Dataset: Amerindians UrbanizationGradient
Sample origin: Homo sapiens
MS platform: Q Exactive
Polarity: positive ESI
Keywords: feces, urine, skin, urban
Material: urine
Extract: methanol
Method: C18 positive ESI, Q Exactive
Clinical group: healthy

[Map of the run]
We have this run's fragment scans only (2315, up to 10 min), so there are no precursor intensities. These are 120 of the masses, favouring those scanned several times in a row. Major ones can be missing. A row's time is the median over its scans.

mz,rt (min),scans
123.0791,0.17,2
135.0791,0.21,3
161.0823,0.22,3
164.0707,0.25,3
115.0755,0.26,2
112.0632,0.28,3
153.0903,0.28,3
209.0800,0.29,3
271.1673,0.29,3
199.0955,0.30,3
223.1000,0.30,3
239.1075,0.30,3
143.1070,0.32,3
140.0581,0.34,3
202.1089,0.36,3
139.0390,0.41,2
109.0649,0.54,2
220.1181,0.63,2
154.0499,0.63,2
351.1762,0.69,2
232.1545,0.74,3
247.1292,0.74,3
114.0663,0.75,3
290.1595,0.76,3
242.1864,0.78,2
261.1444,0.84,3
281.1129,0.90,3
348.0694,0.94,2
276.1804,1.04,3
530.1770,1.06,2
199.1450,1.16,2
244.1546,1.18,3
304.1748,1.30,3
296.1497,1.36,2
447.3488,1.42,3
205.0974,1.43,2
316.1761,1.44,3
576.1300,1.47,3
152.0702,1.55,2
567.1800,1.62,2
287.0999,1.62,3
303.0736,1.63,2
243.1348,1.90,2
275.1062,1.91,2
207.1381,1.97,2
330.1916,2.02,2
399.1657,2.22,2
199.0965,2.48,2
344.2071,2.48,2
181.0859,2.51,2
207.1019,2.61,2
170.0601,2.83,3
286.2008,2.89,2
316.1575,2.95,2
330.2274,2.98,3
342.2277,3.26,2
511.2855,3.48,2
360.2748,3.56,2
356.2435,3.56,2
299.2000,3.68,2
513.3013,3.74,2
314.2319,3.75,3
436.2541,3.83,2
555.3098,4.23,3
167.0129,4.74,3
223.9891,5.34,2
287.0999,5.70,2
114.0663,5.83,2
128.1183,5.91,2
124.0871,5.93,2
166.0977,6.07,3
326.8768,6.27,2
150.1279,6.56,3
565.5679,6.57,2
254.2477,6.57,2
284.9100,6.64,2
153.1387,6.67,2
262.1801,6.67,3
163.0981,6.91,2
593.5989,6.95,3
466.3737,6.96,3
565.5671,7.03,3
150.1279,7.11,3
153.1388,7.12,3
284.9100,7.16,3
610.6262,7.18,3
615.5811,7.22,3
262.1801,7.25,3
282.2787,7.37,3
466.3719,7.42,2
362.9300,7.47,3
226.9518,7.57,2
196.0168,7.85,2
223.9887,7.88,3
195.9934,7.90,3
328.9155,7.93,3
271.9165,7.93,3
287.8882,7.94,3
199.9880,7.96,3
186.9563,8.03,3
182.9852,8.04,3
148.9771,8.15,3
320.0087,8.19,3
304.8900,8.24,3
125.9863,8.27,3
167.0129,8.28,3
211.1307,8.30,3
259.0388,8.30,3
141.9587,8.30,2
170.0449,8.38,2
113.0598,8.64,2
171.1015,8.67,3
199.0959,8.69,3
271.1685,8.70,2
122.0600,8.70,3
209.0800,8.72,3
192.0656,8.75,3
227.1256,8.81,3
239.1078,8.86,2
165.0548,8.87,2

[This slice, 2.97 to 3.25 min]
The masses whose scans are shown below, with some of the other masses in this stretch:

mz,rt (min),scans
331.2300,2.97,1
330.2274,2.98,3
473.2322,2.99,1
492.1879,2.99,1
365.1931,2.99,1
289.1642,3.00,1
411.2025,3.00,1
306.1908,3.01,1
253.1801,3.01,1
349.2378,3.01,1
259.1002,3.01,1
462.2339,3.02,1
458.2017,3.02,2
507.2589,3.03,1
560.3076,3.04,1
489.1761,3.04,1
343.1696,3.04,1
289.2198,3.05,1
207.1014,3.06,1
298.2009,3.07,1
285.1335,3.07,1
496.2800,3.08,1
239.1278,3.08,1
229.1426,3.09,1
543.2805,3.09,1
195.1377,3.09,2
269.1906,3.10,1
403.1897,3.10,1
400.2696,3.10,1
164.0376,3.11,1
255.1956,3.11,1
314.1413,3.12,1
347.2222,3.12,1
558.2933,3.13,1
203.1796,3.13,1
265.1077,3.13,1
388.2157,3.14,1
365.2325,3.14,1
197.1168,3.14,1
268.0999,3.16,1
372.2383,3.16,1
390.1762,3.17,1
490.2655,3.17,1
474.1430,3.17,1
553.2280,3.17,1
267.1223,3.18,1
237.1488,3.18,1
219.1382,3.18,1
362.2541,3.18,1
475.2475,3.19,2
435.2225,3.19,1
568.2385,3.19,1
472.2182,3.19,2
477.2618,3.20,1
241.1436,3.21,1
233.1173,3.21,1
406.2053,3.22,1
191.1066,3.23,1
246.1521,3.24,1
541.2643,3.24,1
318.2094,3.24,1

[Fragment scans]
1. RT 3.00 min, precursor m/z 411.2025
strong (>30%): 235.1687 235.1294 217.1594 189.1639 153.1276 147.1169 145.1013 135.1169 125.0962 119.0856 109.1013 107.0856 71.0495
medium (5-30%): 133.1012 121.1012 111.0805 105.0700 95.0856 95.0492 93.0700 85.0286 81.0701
Best ion formula, uncertain: C21H31O8+. Confidence 0.56.
Peaks:
- 71.0495 C4H7O+
- 81.0701 C6H9+
- 85.0286 C4H5O2+
- 93.0700 C7H9+
- 95.0492 C6H7O+
- 95.0856 C7H11+
- 105.0700 C8H9+
- 107.0856 C8H11+
- 109.1013 C8H13+
- 111.0805 C7H11O+
- 119.0856 C9H11+
- 121.1012 C9H13+
- 125.0962 C8H13O+
- 133.1012 C10H13+
- 135.1169 C10H15+
- 145.1013 C11H13+
- 147.1169 C11H15+
- 153.1276 C10H17O+
- 189.1639 C14H21+
- 217.1594 C15H21O+
- 235.1687 C15H23O2+

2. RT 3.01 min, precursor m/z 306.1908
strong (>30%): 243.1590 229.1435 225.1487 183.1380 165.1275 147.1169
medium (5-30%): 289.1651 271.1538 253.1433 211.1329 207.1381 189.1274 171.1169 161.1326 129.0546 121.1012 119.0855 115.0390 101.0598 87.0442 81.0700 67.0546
Likely formula C14H24O6 ([M+NH4]+, ion C14H28NO6+). Confidence 0.98.
Peaks:
- 67.0546 C5H7+
- 81.0700 C6H9+
- 87.0442 C4H7O2+
- 101.0598 C5H9O2+
- 115.0390 C5H7O3+
- 119.0855 C9H11+
- 121.1012 C9H13+
- 129.0546 C6H9O3+
- 147.1169 C11H15+
- 161.1326 C12H17+
- 165.1275 C11H17O+
- 171.1169 C13H15+
- 183.1380 C11H19O2+
- 189.1274 C13H17O+
- 207.1381 C13H19O2+
- 211.1329 C12H19O3+
- 225.1487 C13H21O3+
- 229.1435 C12H21O4+ loss of C2H7NO2
- 243.1590 C13H23O4+ loss of CH5NO2
- 253.1433 C14H21O4+ loss of 2 H2O + NH3
- 271.1538 C14H23O5+ loss of H2O + NH3
- 289.1651 C14H25O6+ loss of NH3

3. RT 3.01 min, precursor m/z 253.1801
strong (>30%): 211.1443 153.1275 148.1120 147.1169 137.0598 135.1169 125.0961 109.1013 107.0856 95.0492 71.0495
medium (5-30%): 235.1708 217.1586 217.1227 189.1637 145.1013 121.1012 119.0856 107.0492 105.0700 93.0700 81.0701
Neutral losses: H2O to 235.1708, 2 H2O to 217.1586, CH2O2 + H2O to 189.1637. Fragments with one fitting formula: 153.1275 C10H17O+, 147.1169 C11H15+, 135.1169 C10H15+, 125.0961 C8H13O+, 121.1012 C9H13+, 119.0856 C9H11+, 109.1013 C8H13+, 107.0856 C8H11+, 107.0492 C7H7O+, 105.0700 C8H9+, 95.0492 C6H7O+, 93.0700 C7H9+, 81.0701 C6H9+, 71.0495 C4H7O+. Formula: undetermined. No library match.

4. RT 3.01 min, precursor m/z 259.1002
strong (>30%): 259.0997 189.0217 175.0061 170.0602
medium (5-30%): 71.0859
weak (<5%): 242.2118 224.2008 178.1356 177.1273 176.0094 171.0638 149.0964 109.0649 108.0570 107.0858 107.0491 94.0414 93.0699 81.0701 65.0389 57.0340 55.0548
Best ion formula, uncertain: C12H19O4S+. Confidence 0.76.
Peaks:
- 71.0859 C5H11+
- 175.0061 C6H7O4S+ loss of C6H12
- 189.0217 C7H9O4S+ loss of C5H10
- 259.0997 precursor

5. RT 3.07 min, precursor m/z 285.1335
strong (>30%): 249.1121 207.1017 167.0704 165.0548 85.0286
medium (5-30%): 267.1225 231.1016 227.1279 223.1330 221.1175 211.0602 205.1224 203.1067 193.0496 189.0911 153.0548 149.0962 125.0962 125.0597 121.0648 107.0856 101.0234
Likely formula C14H20O6 ([M+H]+, ion C14H21O6+). Confidence 0.98.
Peaks:
- 85.0286 C4H5O2+
- 101.0234 C4H5O3+
- 107.0856 C8H11+
- 121.0648 C8H9O+
- 125.0597 C7H9O2+
- 125.0962 C8H13O+
- 149.0962 C10H13O+
- 153.0548 C8H9O3+
- 165.0548 C9H9O3+
- 167.0704 C9H11O3+
- 189.0911 C12H13O2+
- 203.1067 C13H15O2+
- 205.1224 C13H17O2+ loss of CH4O4
- 207.1017 C12H15O3+ loss of C2H6O3
- 211.0602 C10H11O5+ loss of C4H10O
- 221.1175 C13H17O3+ loss of CH2O2 + H2O
- 223.1330 C13H19O3+ loss of CH2O3
- 227.1279 C12H19O4+ loss of C2H2O2
- 231.1016 C14H15O3+ loss of 3 H2O
- 249.1121 C14H17O4+ loss of 2 H2O
- 267.1225 C14H19O5+ loss of H2O
Possible structures for C14H20O6 [M+H]+ (probability):
- Cc1c(CCCC(C)O)oc(CCC(=O)O)c1C(=O)O 0.21
- not listed 0.79

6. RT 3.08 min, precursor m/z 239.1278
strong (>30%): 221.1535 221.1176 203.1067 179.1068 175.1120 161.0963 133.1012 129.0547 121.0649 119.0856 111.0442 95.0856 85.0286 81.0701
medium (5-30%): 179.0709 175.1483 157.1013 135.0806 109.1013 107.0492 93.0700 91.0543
The ion is C13H19O4+. Confidence 1.00.
Peaks:
- 81.0701 C6H9+
- 85.0286 C4H5O2+
- 91.0543 C7H7+
- 93.0700 C7H9+
- 95.0856 C7H11+
- 107.0492 C7H7O+
- 109.1013 C8H13+
- 111.0442 C6H7O2+
- 119.0856 C9H11+
- 121.0649 C8H9O+
- 129.0547 C6H9O3+
- 133.1012 C10H13+
- 135.0806 C9H11O+
- 157.1013 C12H13+
- 161.0963 C11H13O+ loss of C2H6O3
- 175.1120 C12H15O+ loss of CH2O2 + H2O
- 179.0709 C10H11O3+ loss of C3H8O
- 179.1068 C11H15O2+ loss of C2H4O2
- 203.1067 C13H15O2+ loss of 2 H2O
- 221.1176 C13H17O3+ loss of H2O

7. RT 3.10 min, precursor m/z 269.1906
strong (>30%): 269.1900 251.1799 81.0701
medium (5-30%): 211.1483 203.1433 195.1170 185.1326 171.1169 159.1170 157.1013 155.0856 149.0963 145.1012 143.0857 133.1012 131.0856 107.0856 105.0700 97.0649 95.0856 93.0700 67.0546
Level 3: related to the [M+H-H2O]+ ion of Dehydroepiandrosterone, CC12CCC3C(CC=C4CC(O)CCC43C)C1CCC2=O, with -H2 (-2.0157 Da). That gives C19H25O+. The scaffold is a hypothesis.
Peaks:
- 67.0546 C5H7+
- 81.0701 C6H9+
- 93.0700 C7H9+
- 95.0856 C7H11+
- 97.0649 C6H9O+
- 105.0700 C8H9+
- 107.0856 C8H11+
- 131.0856 C10H11+
- 133.1012 C10H13+
- 143.0857 C11H11+
- 145.1012 C11H13+
- 155.0856 C12H11+
- 157.1013 C12H13+
- 159.1170 C12H15+
- 171.1169 C13H15+ loss of C6H10O
- 185.1326 C14H17+ loss of C5H8O
- 195.1170 C15H15+ loss of C4H10O
- 211.1483 C16H19+ loss of C3H6O
- 251.1799 C19H23+ loss of H2O
- 269.1900 precursor

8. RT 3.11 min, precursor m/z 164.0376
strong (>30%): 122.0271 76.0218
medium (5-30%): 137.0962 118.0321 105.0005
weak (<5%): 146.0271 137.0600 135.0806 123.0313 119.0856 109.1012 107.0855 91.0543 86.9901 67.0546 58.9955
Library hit: N-acetyl-l-cysteine; C5H9NO3S; [M+H]+; CC(=O)NC(CS)C(=O)O. Regioisomers cannot be ruled out by MS2. Belongs to Carboxylic acids and derivatives.
Peaks:
- 58.9955 C2H3S+
- 76.0218 C2H6NS+ loss of C3H4O3
- 86.9901 C3H3OS+ loss of C2H7NO2
- 105.0005 C3H5O2S+ loss of C2H5NO
- 118.0321 C4H8NOS+ loss of CH2O2
- 122.0271 C3H8NO2S+ loss of C2H2O
- 146.0271 C5H8NO2S+ loss of H2O

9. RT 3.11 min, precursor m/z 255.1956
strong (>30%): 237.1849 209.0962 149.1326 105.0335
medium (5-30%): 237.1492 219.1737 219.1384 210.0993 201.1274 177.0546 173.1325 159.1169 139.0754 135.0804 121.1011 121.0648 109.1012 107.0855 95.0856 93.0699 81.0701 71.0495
The ion is C15H27O3+. Confidence 1.00.
Peaks:
- 71.0495 C4H7O+
- 81.0701 C6H9+
- 93.0699 C7H9+
- 95.0856 C7H11+
- 105.0335 C7H5O+
- 107.0855 C8H11+
- 109.1012 C8H13+
- 121.0648 C8H9O+
- 121.1011 C9H13+
- 135.0804 C9H11O+
- 139.0754 C8H11O2+
- 149.1326 C11H17+
- 159.1169 C12H15+
- 173.1325 C13H17+
- 219.1737 C15H23O+ loss of 2 H2O
- 237.1849 C15H25O2+ loss of H2O

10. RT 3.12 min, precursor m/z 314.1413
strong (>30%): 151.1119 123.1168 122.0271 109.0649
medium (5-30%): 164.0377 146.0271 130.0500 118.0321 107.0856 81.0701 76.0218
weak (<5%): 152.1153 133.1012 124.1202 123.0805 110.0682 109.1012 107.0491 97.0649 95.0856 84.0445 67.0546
Likely formula C15H23NO4S ([M+H]+, ion C15H24NO4S+). Confidence 0.91. Class: Carboxylic acids and derivatives.
Peaks:
- 76.0218 C2H6NS+
- 81.0701 C6H9+
- 107.0856 C8H11+
- 109.0649 C7H9O+
- 109.1012 C8H13+
- 118.0321 C4H8NOS+
- 122.0271 C3H8NO2S+
- 123.1168 C9H15+
- 130.0500 C5H8NO3+
- 146.0271 C5H8NO2S+
- 151.1119 C10H15O+
- 164.0377 C5H10NO3S+

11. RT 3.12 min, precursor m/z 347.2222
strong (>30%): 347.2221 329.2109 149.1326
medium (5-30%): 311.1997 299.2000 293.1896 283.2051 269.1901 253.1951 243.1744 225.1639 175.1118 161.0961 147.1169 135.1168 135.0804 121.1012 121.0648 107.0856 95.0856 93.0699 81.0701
The ion is C21H31O4+. Confidence 1.00. Class: Steroids and steroid derivatives.
Peaks:
- 81.0701 C6H9+
- 93.0699 C7H9+
- 95.0856 C7H11+
- 107.0856 C8H11+
- 121.0648 C8H9O+
- 121.1012 C9H13+
- 135.0804 C9H11O+
- 135.1168 C10H15+
- 147.1169 C11H15+
- 149.1326 C11H17+
- 161.0961 C11H13O+
- 175.1118 C12H15O+
- 225.1639 C17H21+
- 243.1744 C17H23O+
- 253.1951 C19H25+ loss of C2H6O4
- 269.1901 C19H25O+ loss of C2H6O3
- 283.2051 C20H27O+ loss of CH2O2 + H2O
- 293.1896 C21H25O+ loss of 3 H2O
- 299.2000 C20H27O2+ loss of CH4O2
- 311.1997 C21H27O2+ loss of 2 H2O
- 329.2109 C21H29O3+ loss of H2O
- 347.2221 precursor

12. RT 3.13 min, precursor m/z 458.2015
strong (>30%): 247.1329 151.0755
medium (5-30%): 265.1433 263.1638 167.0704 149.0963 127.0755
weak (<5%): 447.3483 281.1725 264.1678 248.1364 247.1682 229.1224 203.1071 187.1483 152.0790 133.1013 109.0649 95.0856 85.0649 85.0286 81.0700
Likely formula C21H28O10 ([M+NH4]+, ion C21H32NO10+). Confidence 0.96. Class: Organooxygen compounds.
Peaks:
- 127.0755 C7H11O2+
- 149.0963 C10H13O+
- 151.0755 C9H11O2+
- 167.0704 C9H11O3+
- 229.1224 C15H17O2+
- 247.1329 C15H19O3+
- 263.1638 C16H23O3+
- 265.1433 C15H21O4+
Possible structures for C21H28O10 [M+NH4]+ (probability):
- gamma-CEHC glucuronide, Cc1c(OC2OC(C(=O)O)C(O)C(O)C2O)cc2c(c1C)OC(C)(CCC(=O)O)CC2 0.45
- not listed 0.55

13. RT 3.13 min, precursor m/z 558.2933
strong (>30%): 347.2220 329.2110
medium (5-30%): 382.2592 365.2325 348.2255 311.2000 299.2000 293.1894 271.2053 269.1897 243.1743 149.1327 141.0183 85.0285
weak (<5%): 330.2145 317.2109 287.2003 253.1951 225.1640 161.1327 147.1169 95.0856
Likely formula C27H40O11 ([M+NH4]+, ion C27H44NO11+). Confidence 0.94. Class: Steroids and steroid derivatives.
Peaks:
- 85.0285 C4H5O2+
- 95.0856 C7H11+
- 141.0183 C6H5O4+
- 147.1169 C11H15+
- 149.1327 C11H17+
- 161.1327 C12H17+
- 225.1640 C17H21+
- 243.1743 C17H23O+
- 253.1951 C19H25+
- 269.1897 C19H25O+
- 271.2053 C19H27O+
- 287.2003 C19H27O2+
- 293.1894 C21H25O+
- 299.2000 C20H27O2+
- 317.2109 C20H29O3+
- 329.2110 C21H29O3+
- 347.2220 C21H31O4+
- 365.2325 C21H33O5+
- 382.2592 C21H36NO5+
Possible structures for C27H40O11 [M+NH4]+ (probability):
- CC12CCC(OC3OC(C(=O)O)C(O)C(O)C3O)CC1CCC1C2C(=O)CC2(C)C1CCC2(O)C(=O)CO 0.30
- CC12CCC(O)CC1CCC1C2C(=O)CC2(C)C1CCC2(O)C(=O)COC1OC(C(=O)O)C(O)C(O)C1O 0.19
- not listed 0.51

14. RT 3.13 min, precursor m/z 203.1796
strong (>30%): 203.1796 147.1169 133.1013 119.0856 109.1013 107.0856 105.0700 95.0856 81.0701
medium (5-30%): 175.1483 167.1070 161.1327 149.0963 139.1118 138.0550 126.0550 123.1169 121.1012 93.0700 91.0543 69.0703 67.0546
The ion is C15H23+. Confidence 1.00.
Peaks:
- 67.0546 C5H7+
- 69.0703 C5H9+
- 81.0701 C6H9+
- 91.0543 C7H7+
- 93.0700 C7H9+
- 95.0856 C7H11+
- 105.0700 C8H9+ loss of C7H14
- 107.0856 C8H11+ loss of C7H12
- 109.1013 C8H13+ loss of C7H10
- 119.0856 C9H11+ loss of C6H12
- 121.1012 C9H13+ loss of C6H10
- 123.1169 C9H15+ loss of C6H8
- 133.1013 C10H13+ loss of C5H10
- 147.1169 C11H15+ loss of C4H8
- 161.1327 C12H17+ loss of C3H6
- 175.1483 C13H19+ loss of C2H4
- 203.1796 precursor

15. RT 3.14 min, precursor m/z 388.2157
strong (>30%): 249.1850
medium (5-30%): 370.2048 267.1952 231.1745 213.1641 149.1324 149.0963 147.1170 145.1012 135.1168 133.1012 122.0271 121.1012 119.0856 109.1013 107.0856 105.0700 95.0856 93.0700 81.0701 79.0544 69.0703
The ion is C19H34NO5S+. Confidence 0.95.
Peaks:
- 69.0703 C5H9+
- 79.0544 C6H7+
- 81.0701 C6H9+
- 93.0700 C7H9+
- 95.0856 C7H11+
- 105.0700 C8H9+
- 107.0856 C8H11+
- 109.1013 C8H13+
- 119.0856 C9H11+
- 121.1012 C9H13+
- 122.0271 C3H8NO2S+
- 133.1012 C10H13+
- 135.1168 C10H15+
- 145.1012 C11H13+
- 147.1170 C11H15+
- 149.0963 C10H13O+
- 149.1324 C11H17+
- 213.1641 C16H21+
- 231.1745 C16H23O+
- 249.1850 C16H25O2+
- 267.1952 C16H27O3+
- 370.2048 C19H32NO4S+ loss of H2O

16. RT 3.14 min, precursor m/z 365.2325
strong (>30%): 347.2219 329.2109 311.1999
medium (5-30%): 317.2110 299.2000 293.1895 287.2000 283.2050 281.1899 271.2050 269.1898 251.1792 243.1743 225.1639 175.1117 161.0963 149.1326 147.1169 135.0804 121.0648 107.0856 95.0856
The ion is C21H33O5+. Confidence 1.00. Class: Steroids and steroid derivatives.
Peaks:
- 95.0856 C7H11+
- 107.0856 C8H11+
- 121.0648 C8H9O+
- 135.0804 C9H11O+
- 147.1169 C11H15+
- 149.1326 C11H17+
- 161.0963 C11H13O+
- 175.1117 C12H15O+
- 243.1743 C17H23O+
- 251.1792 C19H23+
- 269.1898 C19H25O+
- 271.2050 C19H27O+ loss of C2H6O4
- 281.1899 C20H25O+
- 283.2050 C20H27O+
- 287.2000 C19H27O2+ loss of C2H6O3
- 293.1895 C21H25O+
- 299.2000 C20H27O2+
- 311.1999 C21H27O2+ loss of 3 H2O
- 317.2110 C20H29O3+ loss of CH4O2
- 329.2109 C21H29O3+ loss of 2 H2O
- 347.2219 C21H31O4+ loss of H2O

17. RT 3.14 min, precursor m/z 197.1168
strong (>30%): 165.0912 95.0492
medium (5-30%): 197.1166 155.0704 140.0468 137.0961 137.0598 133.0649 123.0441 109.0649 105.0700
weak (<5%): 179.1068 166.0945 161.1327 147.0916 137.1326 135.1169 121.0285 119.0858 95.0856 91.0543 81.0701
Likely formula C11H16O3 ([M+H]+, ion C11H17O3+). Confidence 0.99.
Peaks:
- 91.0543 C7H7+
- 95.0492 C6H7O+
- 95.0856 C7H11+
- 105.0700 C8H9+ loss of C3H8O3
- 109.0649 C7H9O+ loss of C4H8O2
- 123.0441 C7H7O2+ loss of C4H10O
- 133.0649 C9H9O+
- 137.0598 C8H9O2+ loss of C3H8O
- 137.0961 C9H13O+ loss of C2H4O2
- 140.0468 C7H8O3+•
- 155.0704 C8H11O3+ loss of C3H6
- 165.0912 C10H13O2+ loss of CH4O
- 197.1166 precursor
Possible structures for C11H16O3 [M+H]+ (probability):
- 2,6-Dimethoxy-4-propylphenol, CCCc1cc(OC)c(O)c(OC)c1 0.40
- not listed 0.60

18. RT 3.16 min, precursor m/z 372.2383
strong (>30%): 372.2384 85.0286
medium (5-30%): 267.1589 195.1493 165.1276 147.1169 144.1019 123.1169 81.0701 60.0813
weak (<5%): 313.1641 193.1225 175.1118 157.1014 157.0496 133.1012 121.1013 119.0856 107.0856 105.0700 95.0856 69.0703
Level 3: CAR 12:2;O2 | C19H33NO6 | [M+H]+. Only the carbons, unsaturation and extra oxygens of the chain are known.
Peaks:
- 60.0813 C3H10N+
- 81.0701 C6H9+
- 85.0286 C4H5O2+
- 121.1013 C9H13+
- 123.1169 C9H15+
- 144.1019 C7H14NO2+
- 147.1169 C11H15+
- 165.1276 C11H17O+
- 193.1225 C12H17O2+
- 267.1589 C15H23O4+
- 372.2384 precursor

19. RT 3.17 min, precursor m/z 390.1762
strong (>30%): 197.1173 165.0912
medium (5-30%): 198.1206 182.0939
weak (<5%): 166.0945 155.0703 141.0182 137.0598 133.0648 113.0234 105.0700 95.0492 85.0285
Likely formula C17H24O9 ([M+NH4]+, ion C17H28NO9+). Confidence 1.00. Class: Organooxygen compounds.
Peaks:
- 95.0492 C6H7O+
- 141.0182 C6H5O4+
- 165.0912 C10H13O2+
- 182.0939 C10H14O3+•
- 197.1173 C11H17O3+

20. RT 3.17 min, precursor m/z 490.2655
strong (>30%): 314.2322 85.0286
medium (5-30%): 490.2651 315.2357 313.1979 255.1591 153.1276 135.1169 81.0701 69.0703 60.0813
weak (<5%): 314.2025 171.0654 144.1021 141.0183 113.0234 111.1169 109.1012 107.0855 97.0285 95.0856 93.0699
The ion is C23H40NO10+. Confidence 0.94. Class: Fatty Acyls.
Peaks:
- 60.0813 C3H10N+
- 69.0703 C5H9+
- 81.0701 C6H9+
- 85.0286 C4H5O2+
- 109.1012 C8H13+
- 135.1169 C10H15+
- 141.0183 C6H5O4+
- 153.1276 C10H17O+
- 255.1591 C14H23O4+
- 314.2322 C17H32NO4+
- 490.2651 precursor

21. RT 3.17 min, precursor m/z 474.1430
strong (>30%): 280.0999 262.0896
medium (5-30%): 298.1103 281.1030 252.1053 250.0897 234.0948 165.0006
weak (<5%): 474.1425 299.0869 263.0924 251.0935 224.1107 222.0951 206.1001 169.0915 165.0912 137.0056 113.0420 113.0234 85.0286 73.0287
Neutral losses: C6H8O6 to 298.1103. Tentative formulas, best first: C20H28NO10S+ 0.85. If C20H28NO10S+: fragments: 298.1103 C14H20NO4S+, 280.0999 C14H18NO3S+, 262.0896 C14H16NO2S+, 252.1053 C13H18NO2S+, 250.0897 C13H16NO2S+, 234.0948 C13H16NOS+, 222.0951 C12H16NOS+, 165.0006 C8H5O2S+. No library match.

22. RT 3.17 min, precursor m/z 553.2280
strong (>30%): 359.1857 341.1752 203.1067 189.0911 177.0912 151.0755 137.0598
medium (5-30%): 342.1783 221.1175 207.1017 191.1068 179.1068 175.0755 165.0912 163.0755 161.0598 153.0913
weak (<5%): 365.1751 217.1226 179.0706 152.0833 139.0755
Likely formula C27H36O12 ([M+H]+, ion C27H37O12+). Confidence 0.99.
Peaks:
- 137.0598 C8H9O2+
- 139.0755 C8H11O2+
- 151.0755 C9H11O2+
- 153.0913 C9H13O2+
- 161.0598 C10H9O2+
- 163.0755 C10H11O2+
- 165.0912 C10H13O2+
- 175.0755 C11H11O2+
- 177.0912 C11H13O2+
- 179.0706 C10H11O3+
- 179.1068 C11H15O2+
- 189.0911 C12H13O2+
- 191.1068 C12H15O2+
- 203.1067 C13H15O2+
- 207.1017 C12H15O3+
- 217.1226 C14H17O2+
- 221.1175 C13H17O3+
- 341.1752 C21H25O4+
- 359.1857 C21H27O5+

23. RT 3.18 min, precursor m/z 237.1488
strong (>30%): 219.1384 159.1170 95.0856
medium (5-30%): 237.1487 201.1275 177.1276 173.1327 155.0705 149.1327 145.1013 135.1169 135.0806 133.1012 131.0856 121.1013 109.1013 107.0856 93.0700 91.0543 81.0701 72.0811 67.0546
The ion is C14H21O3+. Confidence 1.00.
Peaks:
- 67.0546 C5H7+
- 81.0701 C6H9+
- 91.0543 C7H7+
- 93.0700 C7H9+
- 95.0856 C7H11+
- 107.0856 C8H11+
- 109.1013 C8H13+
- 121.1013 C9H13+
- 131.0856 C10H11+
- 133.1012 C10H13+
- 135.0806 C9H11O+
- 135.1169 C10H15+
- 145.1013 C11H13+ loss of C3H8O3
- 149.1327 C11H17+ loss of C3H4O3
- 155.0705 C8H11O3+ loss of C6H10
- 159.1170 C12H15+ loss of C2H6O3
- 173.1327 C13H17+ loss of CH2O2 + H2O
- 177.1276 C12H17O+ loss of C2H4O2
- 201.1275 C14H17O+ loss of 2 H2O
- 219.1384 C14H19O2+ loss of H2O
- 237.1487 precursor

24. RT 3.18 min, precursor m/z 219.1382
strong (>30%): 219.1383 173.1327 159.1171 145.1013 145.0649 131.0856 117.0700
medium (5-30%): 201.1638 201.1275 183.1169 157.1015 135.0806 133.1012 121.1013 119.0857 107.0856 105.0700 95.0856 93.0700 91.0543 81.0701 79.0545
The ion is C14H19O2+. Confidence 1.00.
Peaks:
- 79.0545 C6H7+
- 81.0701 C6H9+
- 91.0543 C7H7+
- 93.0700 C7H9+
- 95.0856 C7H11+
- 105.0700 C8H9+
- 107.0856 C8H11+
- 117.0700 C9H9+
- 119.0857 C9H11+
- 121.1013 C9H13+ loss of C5H6O2
- 131.0856 C10H11+ loss of C4H8O2
- 133.1012 C10H13+ loss of C4H6O2
- 135.0806 C9H11O+ loss of C5H8O
- 145.0649 C10H9O+ loss of C4H10O
- 145.1013 C11H13+ loss of C3H6O2
- 157.1015 C12H13+ loss of C2H6O2
- 159.1171 C12H15+ loss of C2H4O2
- 173.1327 C13H17+ loss of CH2O2
- 183.1169 C14H15+ loss of 2 H2O
- 201.1275 C14H17O+ loss of H2O
- 219.1383 precursor

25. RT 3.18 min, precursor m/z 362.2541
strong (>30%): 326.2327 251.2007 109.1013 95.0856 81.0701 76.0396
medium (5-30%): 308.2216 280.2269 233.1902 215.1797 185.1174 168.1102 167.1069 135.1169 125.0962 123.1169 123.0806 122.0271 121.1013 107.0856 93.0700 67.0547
Likely formula C18H35NO6 ([M+H]+, ion C18H36NO6+). Confidence 0.96. Class: Carboxylic acids and derivatives.
Peaks:
- 67.0547 C5H7+
- 76.0396 C2H6NO2+
- 81.0701 C6H9+
- 93.0700 C7H9+
- 95.0856 C7H11+
- 107.0856 C8H11+
- 109.1013 C8H13+
- 121.1013 C9H13+
- 123.0806 C8H11O+
- 123.1169 C9H15+
- 125.0962 C8H13O+
- 135.1169 C10H15+
- 167.1069 C10H15O2+
- 185.1174 C10H17O3+
- 215.1797 C16H23+
- 233.1902 C16H25O+
- 251.2007 C16H27O2+
- 280.2269 C17H30NO2+
- 308.2216 C18H30NO3+ loss of 3 H2O
- 326.2327 C18H32NO4+ loss of 2 H2O
Possible structures for C18H35NO6 [M+H]+ (probability):
- O=C(O)CNC(=O)CCCCCCCC(O)C(O)CCCCCCO (in silico) 0.16
- not listed 0.84

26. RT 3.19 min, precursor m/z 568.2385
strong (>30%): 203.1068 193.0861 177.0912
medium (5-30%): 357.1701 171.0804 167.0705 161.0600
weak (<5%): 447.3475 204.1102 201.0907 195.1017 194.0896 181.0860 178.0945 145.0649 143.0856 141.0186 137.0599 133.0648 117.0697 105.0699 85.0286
Likely formula C27H34O12 ([M+NH4]+, ion C27H38NO12+). Confidence 0.99.
Peaks:
- 161.0600 C10H9O2+
- 167.0705 C9H11O3+
- 171.0804 C12H11O+
- 177.0912 C11H13O2+
- 193.0861 C11H13O3+
- 203.1068 C13H15O2+
- 357.1701 C21H25O5+

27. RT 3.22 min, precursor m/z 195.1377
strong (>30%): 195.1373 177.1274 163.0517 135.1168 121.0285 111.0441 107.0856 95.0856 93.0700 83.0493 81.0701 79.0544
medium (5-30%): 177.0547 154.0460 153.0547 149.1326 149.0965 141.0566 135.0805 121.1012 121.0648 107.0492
The ion is C12H19O2+. Confidence 1.00.
Peaks:
- 79.0544 C6H7+
- 81.0701 C6H9+
- 83.0493 C5H7O+
- 93.0700 C7H9+
- 95.0856 C7H11+
- 107.0492 C7H7O+ loss of C5H12O
- 107.0856 C8H11+ loss of C4H8O2
- 111.0441 C6H7O2+ loss of C6H12
- 121.0648 C8H9O+ loss of C4H10O
- 121.1012 C9H13+ loss of C3H6O2
- 135.0805 C9H11O+ loss of C3H8O
- 135.1168 C10H15+ loss of C2H4O2
- 149.0965 C10H13O+ loss of C2H6O
- 149.1326 C11H17+ loss of CH2O2
- 177.1274 C12H17O+ loss of H2O
- 195.1373 precursor

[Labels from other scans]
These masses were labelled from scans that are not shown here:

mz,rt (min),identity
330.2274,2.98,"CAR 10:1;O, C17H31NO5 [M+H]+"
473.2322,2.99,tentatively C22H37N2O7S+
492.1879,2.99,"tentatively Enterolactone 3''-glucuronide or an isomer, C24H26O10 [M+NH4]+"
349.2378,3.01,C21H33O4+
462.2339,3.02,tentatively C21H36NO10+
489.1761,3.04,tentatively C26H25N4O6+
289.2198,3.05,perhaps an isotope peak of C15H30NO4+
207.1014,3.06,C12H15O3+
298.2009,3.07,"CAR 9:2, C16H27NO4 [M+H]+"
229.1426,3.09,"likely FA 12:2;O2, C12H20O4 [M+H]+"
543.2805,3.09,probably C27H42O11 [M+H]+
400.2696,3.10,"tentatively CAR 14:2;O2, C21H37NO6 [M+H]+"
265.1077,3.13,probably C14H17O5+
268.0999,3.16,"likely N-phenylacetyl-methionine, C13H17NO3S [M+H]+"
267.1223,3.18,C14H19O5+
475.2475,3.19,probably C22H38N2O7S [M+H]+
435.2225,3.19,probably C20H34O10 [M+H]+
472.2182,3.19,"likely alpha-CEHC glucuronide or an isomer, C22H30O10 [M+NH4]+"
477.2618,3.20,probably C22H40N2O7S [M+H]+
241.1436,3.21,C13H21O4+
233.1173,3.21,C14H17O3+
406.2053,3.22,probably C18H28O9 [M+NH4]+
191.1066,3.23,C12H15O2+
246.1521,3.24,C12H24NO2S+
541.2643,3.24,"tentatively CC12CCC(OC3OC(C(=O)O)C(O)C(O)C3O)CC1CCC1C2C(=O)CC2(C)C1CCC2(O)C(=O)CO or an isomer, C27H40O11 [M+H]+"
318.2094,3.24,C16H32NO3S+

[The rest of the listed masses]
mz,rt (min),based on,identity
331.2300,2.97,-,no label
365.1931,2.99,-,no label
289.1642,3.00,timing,probably [M+H]+ of the molecule that gives 306.1908 (C14H24O6)
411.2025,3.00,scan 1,tentatively C21H31O8+
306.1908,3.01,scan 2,probably C14H24O6 [M+NH4]+
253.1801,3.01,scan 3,no label
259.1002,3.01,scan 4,tentatively C12H19O4S+
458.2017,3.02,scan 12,probably C21H28O10 [M+NH4]+
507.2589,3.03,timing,probably [M+H-2H2O]+ of the molecule that gives 543.2805 (C27H42O11)
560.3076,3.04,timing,probably [M+NH4]+ of the molecule that gives 543.2805 (C27H42O11)
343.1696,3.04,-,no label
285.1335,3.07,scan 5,probably C14H20O6 [M+H]+
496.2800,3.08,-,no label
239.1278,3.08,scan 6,C13H19O4+
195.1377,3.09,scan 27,C12H19O2+
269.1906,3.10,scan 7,C19H25O+
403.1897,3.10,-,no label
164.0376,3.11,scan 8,"putatively N-acetyl-l-cysteine, C5H9NO3S [M+H]+"
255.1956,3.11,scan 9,C15H27O3+
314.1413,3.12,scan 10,probably C15H23NO4S [M+H]+
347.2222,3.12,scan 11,C21H31O4+
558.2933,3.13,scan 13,probably C27H40O11 [M+NH4]+
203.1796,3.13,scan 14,C15H23+
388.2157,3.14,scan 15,C19H34NO5S+
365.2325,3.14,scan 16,C21H33O5+
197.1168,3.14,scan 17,probably C11H16O3 [M+H]+
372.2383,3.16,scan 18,"CAR 12:2;O2, C19H33NO6 [M+H]+"
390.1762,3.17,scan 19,probably C17H24O9 [M+NH4]+
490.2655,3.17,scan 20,C23H40NO10+
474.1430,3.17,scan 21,no label
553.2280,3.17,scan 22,probably C27H36O12 [M+H]+
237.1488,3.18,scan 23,C14H21O3+
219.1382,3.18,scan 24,C14H19O2+
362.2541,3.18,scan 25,probably C18H35NO6 [M+H]+
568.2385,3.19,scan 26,probably C27H34O12 [M+NH4]+

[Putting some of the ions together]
- At 3.01 min, 2 masses probably come from one molecule, C14H24O6: 306.1908 [M+NH4]+ and 289.1642 [M+H]+.
- At 3.09 min, 3 masses probably come from one molecule, C27H42O11: 543.2805 [M+H]+, 560.3076 [M+NH4]+ and 507.2589 [M+H-2H2O]+.